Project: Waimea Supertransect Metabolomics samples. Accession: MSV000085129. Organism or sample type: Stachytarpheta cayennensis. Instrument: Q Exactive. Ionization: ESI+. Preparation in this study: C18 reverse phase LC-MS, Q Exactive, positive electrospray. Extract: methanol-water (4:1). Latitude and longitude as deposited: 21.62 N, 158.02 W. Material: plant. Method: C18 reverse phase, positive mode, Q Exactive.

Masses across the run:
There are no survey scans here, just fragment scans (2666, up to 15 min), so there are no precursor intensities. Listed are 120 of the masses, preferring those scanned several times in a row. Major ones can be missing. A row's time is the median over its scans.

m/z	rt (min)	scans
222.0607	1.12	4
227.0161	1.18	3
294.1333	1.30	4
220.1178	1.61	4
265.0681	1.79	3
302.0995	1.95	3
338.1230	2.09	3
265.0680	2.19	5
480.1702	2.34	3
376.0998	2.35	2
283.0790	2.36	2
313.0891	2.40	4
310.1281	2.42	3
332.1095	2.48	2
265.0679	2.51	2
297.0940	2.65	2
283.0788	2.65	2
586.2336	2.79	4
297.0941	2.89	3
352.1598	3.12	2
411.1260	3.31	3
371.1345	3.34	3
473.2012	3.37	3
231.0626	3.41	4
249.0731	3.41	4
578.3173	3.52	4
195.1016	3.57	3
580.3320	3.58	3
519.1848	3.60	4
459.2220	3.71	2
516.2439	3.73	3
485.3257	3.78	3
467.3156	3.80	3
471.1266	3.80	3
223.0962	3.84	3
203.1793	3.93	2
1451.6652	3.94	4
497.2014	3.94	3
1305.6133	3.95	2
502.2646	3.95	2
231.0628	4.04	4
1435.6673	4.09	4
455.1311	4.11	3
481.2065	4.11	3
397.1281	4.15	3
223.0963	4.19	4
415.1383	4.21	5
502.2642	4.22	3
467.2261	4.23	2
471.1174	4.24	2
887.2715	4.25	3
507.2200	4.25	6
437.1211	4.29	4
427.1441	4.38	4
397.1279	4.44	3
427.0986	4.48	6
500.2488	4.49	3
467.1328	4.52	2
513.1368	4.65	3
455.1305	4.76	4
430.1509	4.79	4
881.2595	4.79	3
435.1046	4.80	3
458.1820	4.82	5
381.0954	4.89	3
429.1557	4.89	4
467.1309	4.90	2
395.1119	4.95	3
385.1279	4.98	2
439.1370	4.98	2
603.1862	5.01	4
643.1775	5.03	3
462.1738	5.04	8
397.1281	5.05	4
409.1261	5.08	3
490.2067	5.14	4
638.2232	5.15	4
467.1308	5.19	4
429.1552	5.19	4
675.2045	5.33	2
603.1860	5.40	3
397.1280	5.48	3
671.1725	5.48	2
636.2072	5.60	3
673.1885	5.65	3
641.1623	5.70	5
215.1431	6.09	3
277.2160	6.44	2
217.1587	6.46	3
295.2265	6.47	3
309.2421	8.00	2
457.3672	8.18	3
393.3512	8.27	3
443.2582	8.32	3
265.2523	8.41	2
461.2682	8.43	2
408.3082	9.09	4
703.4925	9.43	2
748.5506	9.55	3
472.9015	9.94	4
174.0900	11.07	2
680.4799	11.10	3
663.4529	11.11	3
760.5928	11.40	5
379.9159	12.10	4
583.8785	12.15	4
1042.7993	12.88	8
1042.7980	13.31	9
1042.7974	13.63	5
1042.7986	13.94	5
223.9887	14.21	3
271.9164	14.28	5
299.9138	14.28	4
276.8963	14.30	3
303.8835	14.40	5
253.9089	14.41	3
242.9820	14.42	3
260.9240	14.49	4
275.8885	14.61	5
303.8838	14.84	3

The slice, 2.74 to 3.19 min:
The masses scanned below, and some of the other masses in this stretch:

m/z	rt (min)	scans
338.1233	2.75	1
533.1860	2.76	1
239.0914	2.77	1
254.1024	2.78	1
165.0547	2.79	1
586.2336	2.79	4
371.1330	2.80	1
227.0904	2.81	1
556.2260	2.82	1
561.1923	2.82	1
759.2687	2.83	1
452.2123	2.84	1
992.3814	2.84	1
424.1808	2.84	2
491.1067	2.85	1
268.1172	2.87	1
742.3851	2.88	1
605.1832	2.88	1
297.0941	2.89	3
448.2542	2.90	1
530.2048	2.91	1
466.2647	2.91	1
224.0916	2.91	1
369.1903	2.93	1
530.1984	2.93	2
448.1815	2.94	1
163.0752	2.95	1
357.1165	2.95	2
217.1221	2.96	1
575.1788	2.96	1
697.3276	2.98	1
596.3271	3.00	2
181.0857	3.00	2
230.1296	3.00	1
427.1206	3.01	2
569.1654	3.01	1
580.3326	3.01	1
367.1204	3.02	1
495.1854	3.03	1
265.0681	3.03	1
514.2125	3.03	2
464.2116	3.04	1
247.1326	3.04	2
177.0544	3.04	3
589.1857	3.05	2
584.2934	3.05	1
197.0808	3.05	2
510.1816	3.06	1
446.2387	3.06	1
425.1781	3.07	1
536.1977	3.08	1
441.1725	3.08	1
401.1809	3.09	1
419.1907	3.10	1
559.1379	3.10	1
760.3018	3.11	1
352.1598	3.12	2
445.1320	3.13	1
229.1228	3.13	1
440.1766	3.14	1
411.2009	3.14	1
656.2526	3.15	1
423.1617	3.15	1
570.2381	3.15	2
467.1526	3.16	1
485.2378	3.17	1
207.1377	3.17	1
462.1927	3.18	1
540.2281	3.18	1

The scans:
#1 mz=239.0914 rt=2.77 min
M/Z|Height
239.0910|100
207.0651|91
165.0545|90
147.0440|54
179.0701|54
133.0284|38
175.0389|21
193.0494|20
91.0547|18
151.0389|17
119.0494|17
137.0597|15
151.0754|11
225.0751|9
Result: Assigned ions: 207.0651 C11H11O4+, 165.0545 C9H9O3+. The ion is C12H15O5+.

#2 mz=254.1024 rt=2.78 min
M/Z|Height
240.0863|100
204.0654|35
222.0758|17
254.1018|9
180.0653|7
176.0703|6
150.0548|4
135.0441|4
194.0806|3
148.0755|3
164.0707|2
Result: Fragment formulas: 240.0863 C11H14NO5+, 222.0758 C11H12NO4+, 204.0654 C11H10NO3+, 180.0653 C9H10NO3+. C12H16NO5+; most likely C12H15NO5 as [M+H]+. No structure assigned.

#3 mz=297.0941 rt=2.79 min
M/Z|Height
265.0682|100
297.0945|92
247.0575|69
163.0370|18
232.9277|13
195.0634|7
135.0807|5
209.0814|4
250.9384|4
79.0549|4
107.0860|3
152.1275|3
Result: Fragment formulas: 265.0682 C11H14NaO6+, 195.0634 C8H12NaO4+, 163.0370 C7H8NaO3+. Tentative composition C12H18NaO7+.

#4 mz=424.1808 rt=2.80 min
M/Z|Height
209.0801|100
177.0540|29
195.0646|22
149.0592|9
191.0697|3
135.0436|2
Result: Peaks explained: 195.0646 C10H11O4+, 177.0540 C10H9O3+, 149.0592 C9H9O2+. C17H30NO11+; most likely C17H26O11 as [M+NH4]+. No structure assigned.

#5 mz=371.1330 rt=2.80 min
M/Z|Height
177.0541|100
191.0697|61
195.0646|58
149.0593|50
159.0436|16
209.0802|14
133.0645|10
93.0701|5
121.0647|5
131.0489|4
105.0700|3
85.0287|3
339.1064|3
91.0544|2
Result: Elutes with scan 4, and together they fit one molecule, C17H26O11, as [M+NH4]+ there and [M+H-2H2O]+ here. The ion is then C17H23O9+.

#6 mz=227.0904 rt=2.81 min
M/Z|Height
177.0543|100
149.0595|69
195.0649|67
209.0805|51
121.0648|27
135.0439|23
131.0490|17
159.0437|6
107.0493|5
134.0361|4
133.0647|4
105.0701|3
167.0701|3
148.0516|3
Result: Assigned product ions: 209.0805 C11H13O4+, 195.0649 C10H11O4+, 177.0543 C10H9O3+, 149.0595 C9H9O2+, 135.0439 C8H7O2+, 121.0648 C8H9O+. C11H15O5+; most likely C11H14O5 as [M+H]+. No structure assigned. Likely class: Prenol lipids.

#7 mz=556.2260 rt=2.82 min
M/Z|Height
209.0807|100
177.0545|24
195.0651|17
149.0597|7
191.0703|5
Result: Fragment formulas: 209.0807 C11H13O4+, 177.0545 C10H9O3+. C22H38NO15+; most likely C22H34O15 as [M+NH4]+. No structure assigned. Likely class: Prenol lipids.

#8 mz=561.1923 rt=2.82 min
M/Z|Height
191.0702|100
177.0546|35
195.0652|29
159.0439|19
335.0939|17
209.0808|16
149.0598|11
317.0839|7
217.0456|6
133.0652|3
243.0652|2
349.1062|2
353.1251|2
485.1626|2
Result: Tentative composition C23H33N2O14+. Another ion of the same compound would help confirm this.

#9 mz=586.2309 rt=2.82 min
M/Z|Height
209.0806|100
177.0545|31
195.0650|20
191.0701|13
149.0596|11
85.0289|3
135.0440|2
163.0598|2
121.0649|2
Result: Fragments: 209.0806 C11H13O4+, 195.0650 C10H11O4+, 191.0701 C11H11O3+, 177.0545 C10H9O3+, 149.0596 C9H9O2+. C23H40NO16+; most likely C23H36O16 as [M+NH4]+. No structure assigned. Likely class: Prenol lipids.
Structure candidates for C23H36O16 [M+NH4]+, most likely first:
COC(=O)C1=COC(OC2OC(COC3OC(CO)C(O)C(O)C3O)C(O)C(O)C2O)C2C(C)(O)CCC12O, p=12%
COC(=O)C1=COC(OC2OC(COC3OC(CO)C(O)C(O)C3O)C(O)C(O)C2O)C2C(C)C(O)CC12O, p=6%
none of these, p=82%

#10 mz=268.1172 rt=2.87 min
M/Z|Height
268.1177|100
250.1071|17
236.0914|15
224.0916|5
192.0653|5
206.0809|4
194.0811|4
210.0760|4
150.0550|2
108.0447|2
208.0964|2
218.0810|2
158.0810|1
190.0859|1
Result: Assigned ions: 250.1071 C13H16NO4+, 236.0914 C12H14NO4+, 224.0916 C11H14NO4+, 206.0809 C11H12NO3+, 194.0811 C10H12NO3+, 192.0653 C10H10NO3+. The ion is C13H18NO5+.

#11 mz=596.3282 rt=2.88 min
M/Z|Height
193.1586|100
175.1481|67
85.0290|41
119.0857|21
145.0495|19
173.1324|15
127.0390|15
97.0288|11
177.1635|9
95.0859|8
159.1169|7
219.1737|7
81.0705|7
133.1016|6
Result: Fragment formulas: 193.1586 C13H21O+, 175.1481 C13H19+, 85.0290 C4H5O2+. C27H50NO13+; most likely C27H46O13 as [M+NH4]+. No structure assigned.

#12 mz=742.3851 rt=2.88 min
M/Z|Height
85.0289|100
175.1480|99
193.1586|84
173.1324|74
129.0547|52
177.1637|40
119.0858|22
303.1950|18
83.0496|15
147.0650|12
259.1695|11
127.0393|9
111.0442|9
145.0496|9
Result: Peaks explained: 193.1586 C13H21O+, 175.1480 C13H19+, 85.0289 C4H5O2+. C33H60NO17+; most likely C33H56O17 as [M+NH4]+. No structure assigned.

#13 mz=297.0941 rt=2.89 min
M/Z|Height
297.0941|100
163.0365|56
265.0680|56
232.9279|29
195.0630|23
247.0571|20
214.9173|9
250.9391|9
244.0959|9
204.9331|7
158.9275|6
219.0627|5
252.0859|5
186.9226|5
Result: C12H18NaO7+; most likely C12H18O7 as [M+Na]+. No structure assigned.

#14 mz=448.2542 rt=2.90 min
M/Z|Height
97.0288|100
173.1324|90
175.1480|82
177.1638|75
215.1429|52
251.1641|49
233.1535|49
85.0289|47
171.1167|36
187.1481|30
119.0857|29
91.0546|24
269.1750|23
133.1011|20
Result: Peaks explained: 173.1324 C13H17+, 97.0288 C5H5O2+. C21H38NO9+; most likely C21H34O9 as [M+NH4]+. No structure assigned.

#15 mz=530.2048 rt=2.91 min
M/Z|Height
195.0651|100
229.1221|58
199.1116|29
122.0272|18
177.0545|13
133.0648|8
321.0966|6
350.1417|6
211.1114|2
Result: Assigned ions: 229.1221 C15H17O2+, 199.1116 C14H15O+, 195.0651 C10H11O4+. C24H36NO10S+; most likely C24H35NO10S as [M+H]+. No structure assigned.

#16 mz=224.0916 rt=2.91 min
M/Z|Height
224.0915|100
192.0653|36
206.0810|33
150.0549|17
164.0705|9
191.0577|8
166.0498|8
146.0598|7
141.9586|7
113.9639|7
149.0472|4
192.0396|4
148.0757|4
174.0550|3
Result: Assigned product ions: 206.0810 C11H12NO3+, 192.0653 C10H10NO3+, 150.0549 C8H8NO2+. The ion is C11H14NO4+.

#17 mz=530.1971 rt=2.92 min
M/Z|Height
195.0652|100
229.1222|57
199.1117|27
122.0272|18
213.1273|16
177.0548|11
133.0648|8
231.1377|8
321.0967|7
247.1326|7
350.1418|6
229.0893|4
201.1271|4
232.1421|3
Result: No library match. Candidate ion formulas, none certain: C22H32N3O12+, score 0.33.

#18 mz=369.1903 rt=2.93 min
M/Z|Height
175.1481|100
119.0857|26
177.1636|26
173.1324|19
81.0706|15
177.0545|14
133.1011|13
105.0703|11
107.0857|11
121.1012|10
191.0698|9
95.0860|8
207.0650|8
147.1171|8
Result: Fragments: 177.1636 C13H21+, 175.1481 C13H19+, 173.1324 C13H17+, 119.0857 C9H11+. The ion is C19H29O7+.

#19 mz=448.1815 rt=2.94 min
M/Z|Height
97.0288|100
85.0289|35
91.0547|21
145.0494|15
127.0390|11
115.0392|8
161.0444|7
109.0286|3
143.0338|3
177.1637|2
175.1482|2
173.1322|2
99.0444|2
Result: Fragment formulas: 97.0288 C5H5O2+, 91.0547 C7H7+, 85.0289 C4H5O2+. C19H30NO11+; most likely C19H26O11 as [M+NH4]+. No structure assigned.

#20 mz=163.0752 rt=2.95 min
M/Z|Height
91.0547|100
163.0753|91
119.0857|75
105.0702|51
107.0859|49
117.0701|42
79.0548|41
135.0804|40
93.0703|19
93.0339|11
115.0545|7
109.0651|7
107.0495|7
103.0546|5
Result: Assigned product ions: 119.0857 C9H11+, 105.0702 C8H9+, 91.0547 C7H7+. The ion is C10H11O2+.

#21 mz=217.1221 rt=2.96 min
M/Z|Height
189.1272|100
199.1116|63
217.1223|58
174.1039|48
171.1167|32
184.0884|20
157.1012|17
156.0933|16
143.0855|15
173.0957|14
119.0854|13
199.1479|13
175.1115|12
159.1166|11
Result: Fragment formulas: 199.1116 C14H15O+, 189.1272 C13H17O+, 173.0957 C12H13O+, 171.1167 C13H15+, 157.1012 C12H13+, 143.0855 C11H11+. The ion is C14H17O2+.

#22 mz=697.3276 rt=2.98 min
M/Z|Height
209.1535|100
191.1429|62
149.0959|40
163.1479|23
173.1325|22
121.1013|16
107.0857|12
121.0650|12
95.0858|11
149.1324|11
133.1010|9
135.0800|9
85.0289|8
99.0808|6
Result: Assigned ions: 209.1535 C13H21O2+, 191.1429 C13H19O+, 173.1325 C13H17+, 163.1479 C12H19+, 149.0959 C10H13O+, 121.1013 C9H13+. Tentative composition C31H53O17+.

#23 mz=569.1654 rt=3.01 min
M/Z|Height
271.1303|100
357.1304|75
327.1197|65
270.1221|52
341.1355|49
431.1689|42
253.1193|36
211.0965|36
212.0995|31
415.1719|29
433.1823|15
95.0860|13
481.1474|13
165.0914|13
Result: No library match. No formula scored well. Fragments with one fitting formula: 165.0914 C10H13O2+, 95.0860 C7H11+.

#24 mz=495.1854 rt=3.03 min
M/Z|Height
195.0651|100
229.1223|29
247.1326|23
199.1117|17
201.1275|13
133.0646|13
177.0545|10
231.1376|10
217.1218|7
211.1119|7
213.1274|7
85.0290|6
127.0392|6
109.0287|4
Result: Fragment formulas: 229.1223 C15H17O2+, 195.0651 C10H11O4+. Level 4: C24H30O11 | [M+H]+.

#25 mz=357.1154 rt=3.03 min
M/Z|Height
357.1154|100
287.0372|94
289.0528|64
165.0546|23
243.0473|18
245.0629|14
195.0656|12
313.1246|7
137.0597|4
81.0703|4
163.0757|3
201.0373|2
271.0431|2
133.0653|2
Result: Fragment formulas: 289.0528 C9H14NaO9+, 287.0372 C9H12NaO9+. C14H22NaO9+; most likely C14H22O9 as [M+Na]+. No structure assigned.
Structure candidates for C14H22O9 [M+Na]+, most likely first:
C=CC(C)(C)OC1OC(COC(=O)CC(=O)O)C(O)C(O)C1O (in silico), p=9%
CC(C)=CCOC1OC(COC(=O)CC(=O)O)C(O)C(O)C1O (in silico), p=3%
none of these, p=88%

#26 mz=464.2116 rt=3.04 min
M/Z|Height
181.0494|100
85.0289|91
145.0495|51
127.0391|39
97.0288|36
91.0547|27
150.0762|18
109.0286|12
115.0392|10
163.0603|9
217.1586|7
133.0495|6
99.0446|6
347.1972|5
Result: Peaks explained: 181.0494 C9H9O4+, 145.0495 C6H9O4+, 127.0391 C6H7O3+, 97.0288 C5H5O2+, 91.0547 C7H7+, 85.0289 C4H5O2+. C20H34NO11+; most likely C20H30O11 as [M+NH4]+. No structure assigned.

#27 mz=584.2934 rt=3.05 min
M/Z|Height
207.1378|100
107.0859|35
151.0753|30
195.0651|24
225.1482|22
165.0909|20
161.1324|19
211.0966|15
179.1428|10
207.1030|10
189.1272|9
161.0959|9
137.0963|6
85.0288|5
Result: Tentative composition C25H46NO14+. A better scan would help confirm this.
Structure candidates for C25H42O14 [M+NH4]+, most likely first:
CC(O)C=CC1C2(C)CC(OC3OC(CO)C(O)C(O)C3O)C(OC3OC(CO)C(O)C(O)C3O)C1(C)CO2, p=21%
none of these, p=79%

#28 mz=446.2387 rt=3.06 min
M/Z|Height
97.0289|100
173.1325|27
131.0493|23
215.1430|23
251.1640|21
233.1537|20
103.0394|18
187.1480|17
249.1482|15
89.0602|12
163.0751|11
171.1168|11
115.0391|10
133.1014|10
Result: Fragment formulas: 215.1430 C15H19O+, 173.1325 C13H17+, 131.0493 C9H7O+, 97.0289 C5H5O2+. Tentative composition C21H36NO9+.

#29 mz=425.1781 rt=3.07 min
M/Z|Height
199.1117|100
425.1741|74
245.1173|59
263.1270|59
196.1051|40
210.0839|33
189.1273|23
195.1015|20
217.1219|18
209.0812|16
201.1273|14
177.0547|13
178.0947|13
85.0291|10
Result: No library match. No formula scored well. Losses from the precursor: C6H10O5 to 263.1270.

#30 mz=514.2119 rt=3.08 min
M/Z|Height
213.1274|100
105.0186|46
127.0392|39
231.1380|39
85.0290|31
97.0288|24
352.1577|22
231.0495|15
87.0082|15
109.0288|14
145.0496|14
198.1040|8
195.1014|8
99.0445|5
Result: Fragments: 231.1380 C15H19O2+, 213.1274 C15H17O+, 127.0392 C6H7O3+, 105.0186 C3H5O4+. C20H36NO14+; most likely C20H32O14 as [M+NH4]+. No structure assigned.

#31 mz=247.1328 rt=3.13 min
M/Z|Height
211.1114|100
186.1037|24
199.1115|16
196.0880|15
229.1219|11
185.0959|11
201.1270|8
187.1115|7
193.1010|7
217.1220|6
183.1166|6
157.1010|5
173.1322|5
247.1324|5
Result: Assigned product ions: 229.1219 C15H17O2+, 211.1114 C15H15O+, 201.1270 C14H17O+, 199.1115 C14H15O+, 187.1115 C13H15O+, 185.0959 C13H13O+. The ion is C15H19O3+.

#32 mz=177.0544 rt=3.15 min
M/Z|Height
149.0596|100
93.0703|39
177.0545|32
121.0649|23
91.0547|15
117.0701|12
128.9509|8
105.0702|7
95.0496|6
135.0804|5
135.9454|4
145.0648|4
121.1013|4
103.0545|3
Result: Assigned product ions: 149.0596 C9H9O2+, 121.0649 C8H9O+, 93.0703 C7H9+. The ion is C10H9O3+.

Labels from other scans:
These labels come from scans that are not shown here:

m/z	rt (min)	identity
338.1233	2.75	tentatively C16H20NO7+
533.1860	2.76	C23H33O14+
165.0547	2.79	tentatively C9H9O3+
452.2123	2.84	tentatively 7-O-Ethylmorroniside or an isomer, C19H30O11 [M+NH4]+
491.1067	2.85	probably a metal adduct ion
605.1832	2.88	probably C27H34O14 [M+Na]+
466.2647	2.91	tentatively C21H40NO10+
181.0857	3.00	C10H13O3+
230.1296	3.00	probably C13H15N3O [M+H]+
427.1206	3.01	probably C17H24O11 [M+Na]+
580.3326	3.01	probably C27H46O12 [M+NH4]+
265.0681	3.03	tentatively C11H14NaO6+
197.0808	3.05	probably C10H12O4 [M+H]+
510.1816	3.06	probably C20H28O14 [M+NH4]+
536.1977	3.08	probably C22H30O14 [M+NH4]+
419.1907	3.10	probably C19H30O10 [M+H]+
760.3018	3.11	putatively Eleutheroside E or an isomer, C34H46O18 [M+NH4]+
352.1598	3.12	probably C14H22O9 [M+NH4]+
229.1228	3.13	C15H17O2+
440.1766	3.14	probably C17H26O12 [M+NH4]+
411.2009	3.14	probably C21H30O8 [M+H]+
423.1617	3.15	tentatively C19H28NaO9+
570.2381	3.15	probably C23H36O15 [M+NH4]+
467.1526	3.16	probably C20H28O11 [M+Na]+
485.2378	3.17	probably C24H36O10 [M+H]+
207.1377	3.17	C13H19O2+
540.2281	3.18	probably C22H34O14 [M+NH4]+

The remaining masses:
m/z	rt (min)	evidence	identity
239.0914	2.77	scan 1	C12H15O5+
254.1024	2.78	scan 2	probably C12H15NO5 [M+H]+
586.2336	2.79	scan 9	probably C23H36O16 [M+NH4]+
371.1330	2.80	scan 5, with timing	probably [M+H-2H2O]+ of the molecule that gives 424.1808 (C17H26O11)
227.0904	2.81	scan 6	probably C11H14O5 [M+H]+
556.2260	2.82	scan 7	probably C22H34O15 [M+NH4]+
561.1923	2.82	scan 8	tentatively C23H33N2O14+
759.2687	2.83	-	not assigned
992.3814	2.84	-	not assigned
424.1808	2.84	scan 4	probably C17H26O11 [M+NH4]+
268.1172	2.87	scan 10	C13H18NO5+
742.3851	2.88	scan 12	probably C33H56O17 [M+NH4]+
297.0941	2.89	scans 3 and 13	probably C12H18O7 [M+Na]+
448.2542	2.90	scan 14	probably C21H34O9 [M+NH4]+
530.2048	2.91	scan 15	probably C24H35NO10S [M+H]+
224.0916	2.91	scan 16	C11H14NO4+
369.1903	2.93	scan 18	C19H29O7+
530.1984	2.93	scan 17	not assigned
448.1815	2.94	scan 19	probably C19H26O11 [M+NH4]+
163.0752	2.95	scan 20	C10H11O2+
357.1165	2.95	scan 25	probably C14H22O9 [M+Na]+
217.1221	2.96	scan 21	C14H17O2+
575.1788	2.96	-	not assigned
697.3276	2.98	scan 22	tentatively C31H53O17+
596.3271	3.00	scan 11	probably C27H46O13 [M+NH4]+
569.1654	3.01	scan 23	not assigned
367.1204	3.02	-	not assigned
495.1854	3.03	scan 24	probably C24H30O11 [M+H]+
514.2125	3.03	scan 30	probably C20H32O14 [M+NH4]+
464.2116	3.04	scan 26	probably C20H30O11 [M+NH4]+
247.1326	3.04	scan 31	C15H19O3+
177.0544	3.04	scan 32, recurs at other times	C10H9O3+ (perhaps background, or a peak's tail)
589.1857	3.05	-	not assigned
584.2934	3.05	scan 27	tentatively C25H46NO14+
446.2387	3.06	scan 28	tentatively C21H36NO9+
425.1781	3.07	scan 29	not assigned
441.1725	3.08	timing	probably [M+Na]+ of the molecule that gives 419.1907 (C19H30O10)
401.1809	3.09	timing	probably [M+H-H2O]+ of the molecule that gives 419.1907 (C19H30O10)
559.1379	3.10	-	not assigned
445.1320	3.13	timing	probably [M+Na]+ of the molecule that gives 440.1766 (C17H26O12)
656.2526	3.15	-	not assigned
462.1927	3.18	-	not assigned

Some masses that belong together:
- At 2.84 min, 2 masses probably come from one molecule, C17H26O11: 424.1808 [M+NH4]+ and 371.1330 [M+H-2H2O]+.
- At 3.10 min, 3 masses probably come from one molecule, C19H30O10: 419.1907 [M+H]+, 441.1725 [M+Na]+ and 401.1809 [M+H-H2O]+.
- At 3.14 min, 2 masses probably come from one molecule, C17H26O12: 440.1766 [M+NH4]+ and 445.1320 [M+Na]+.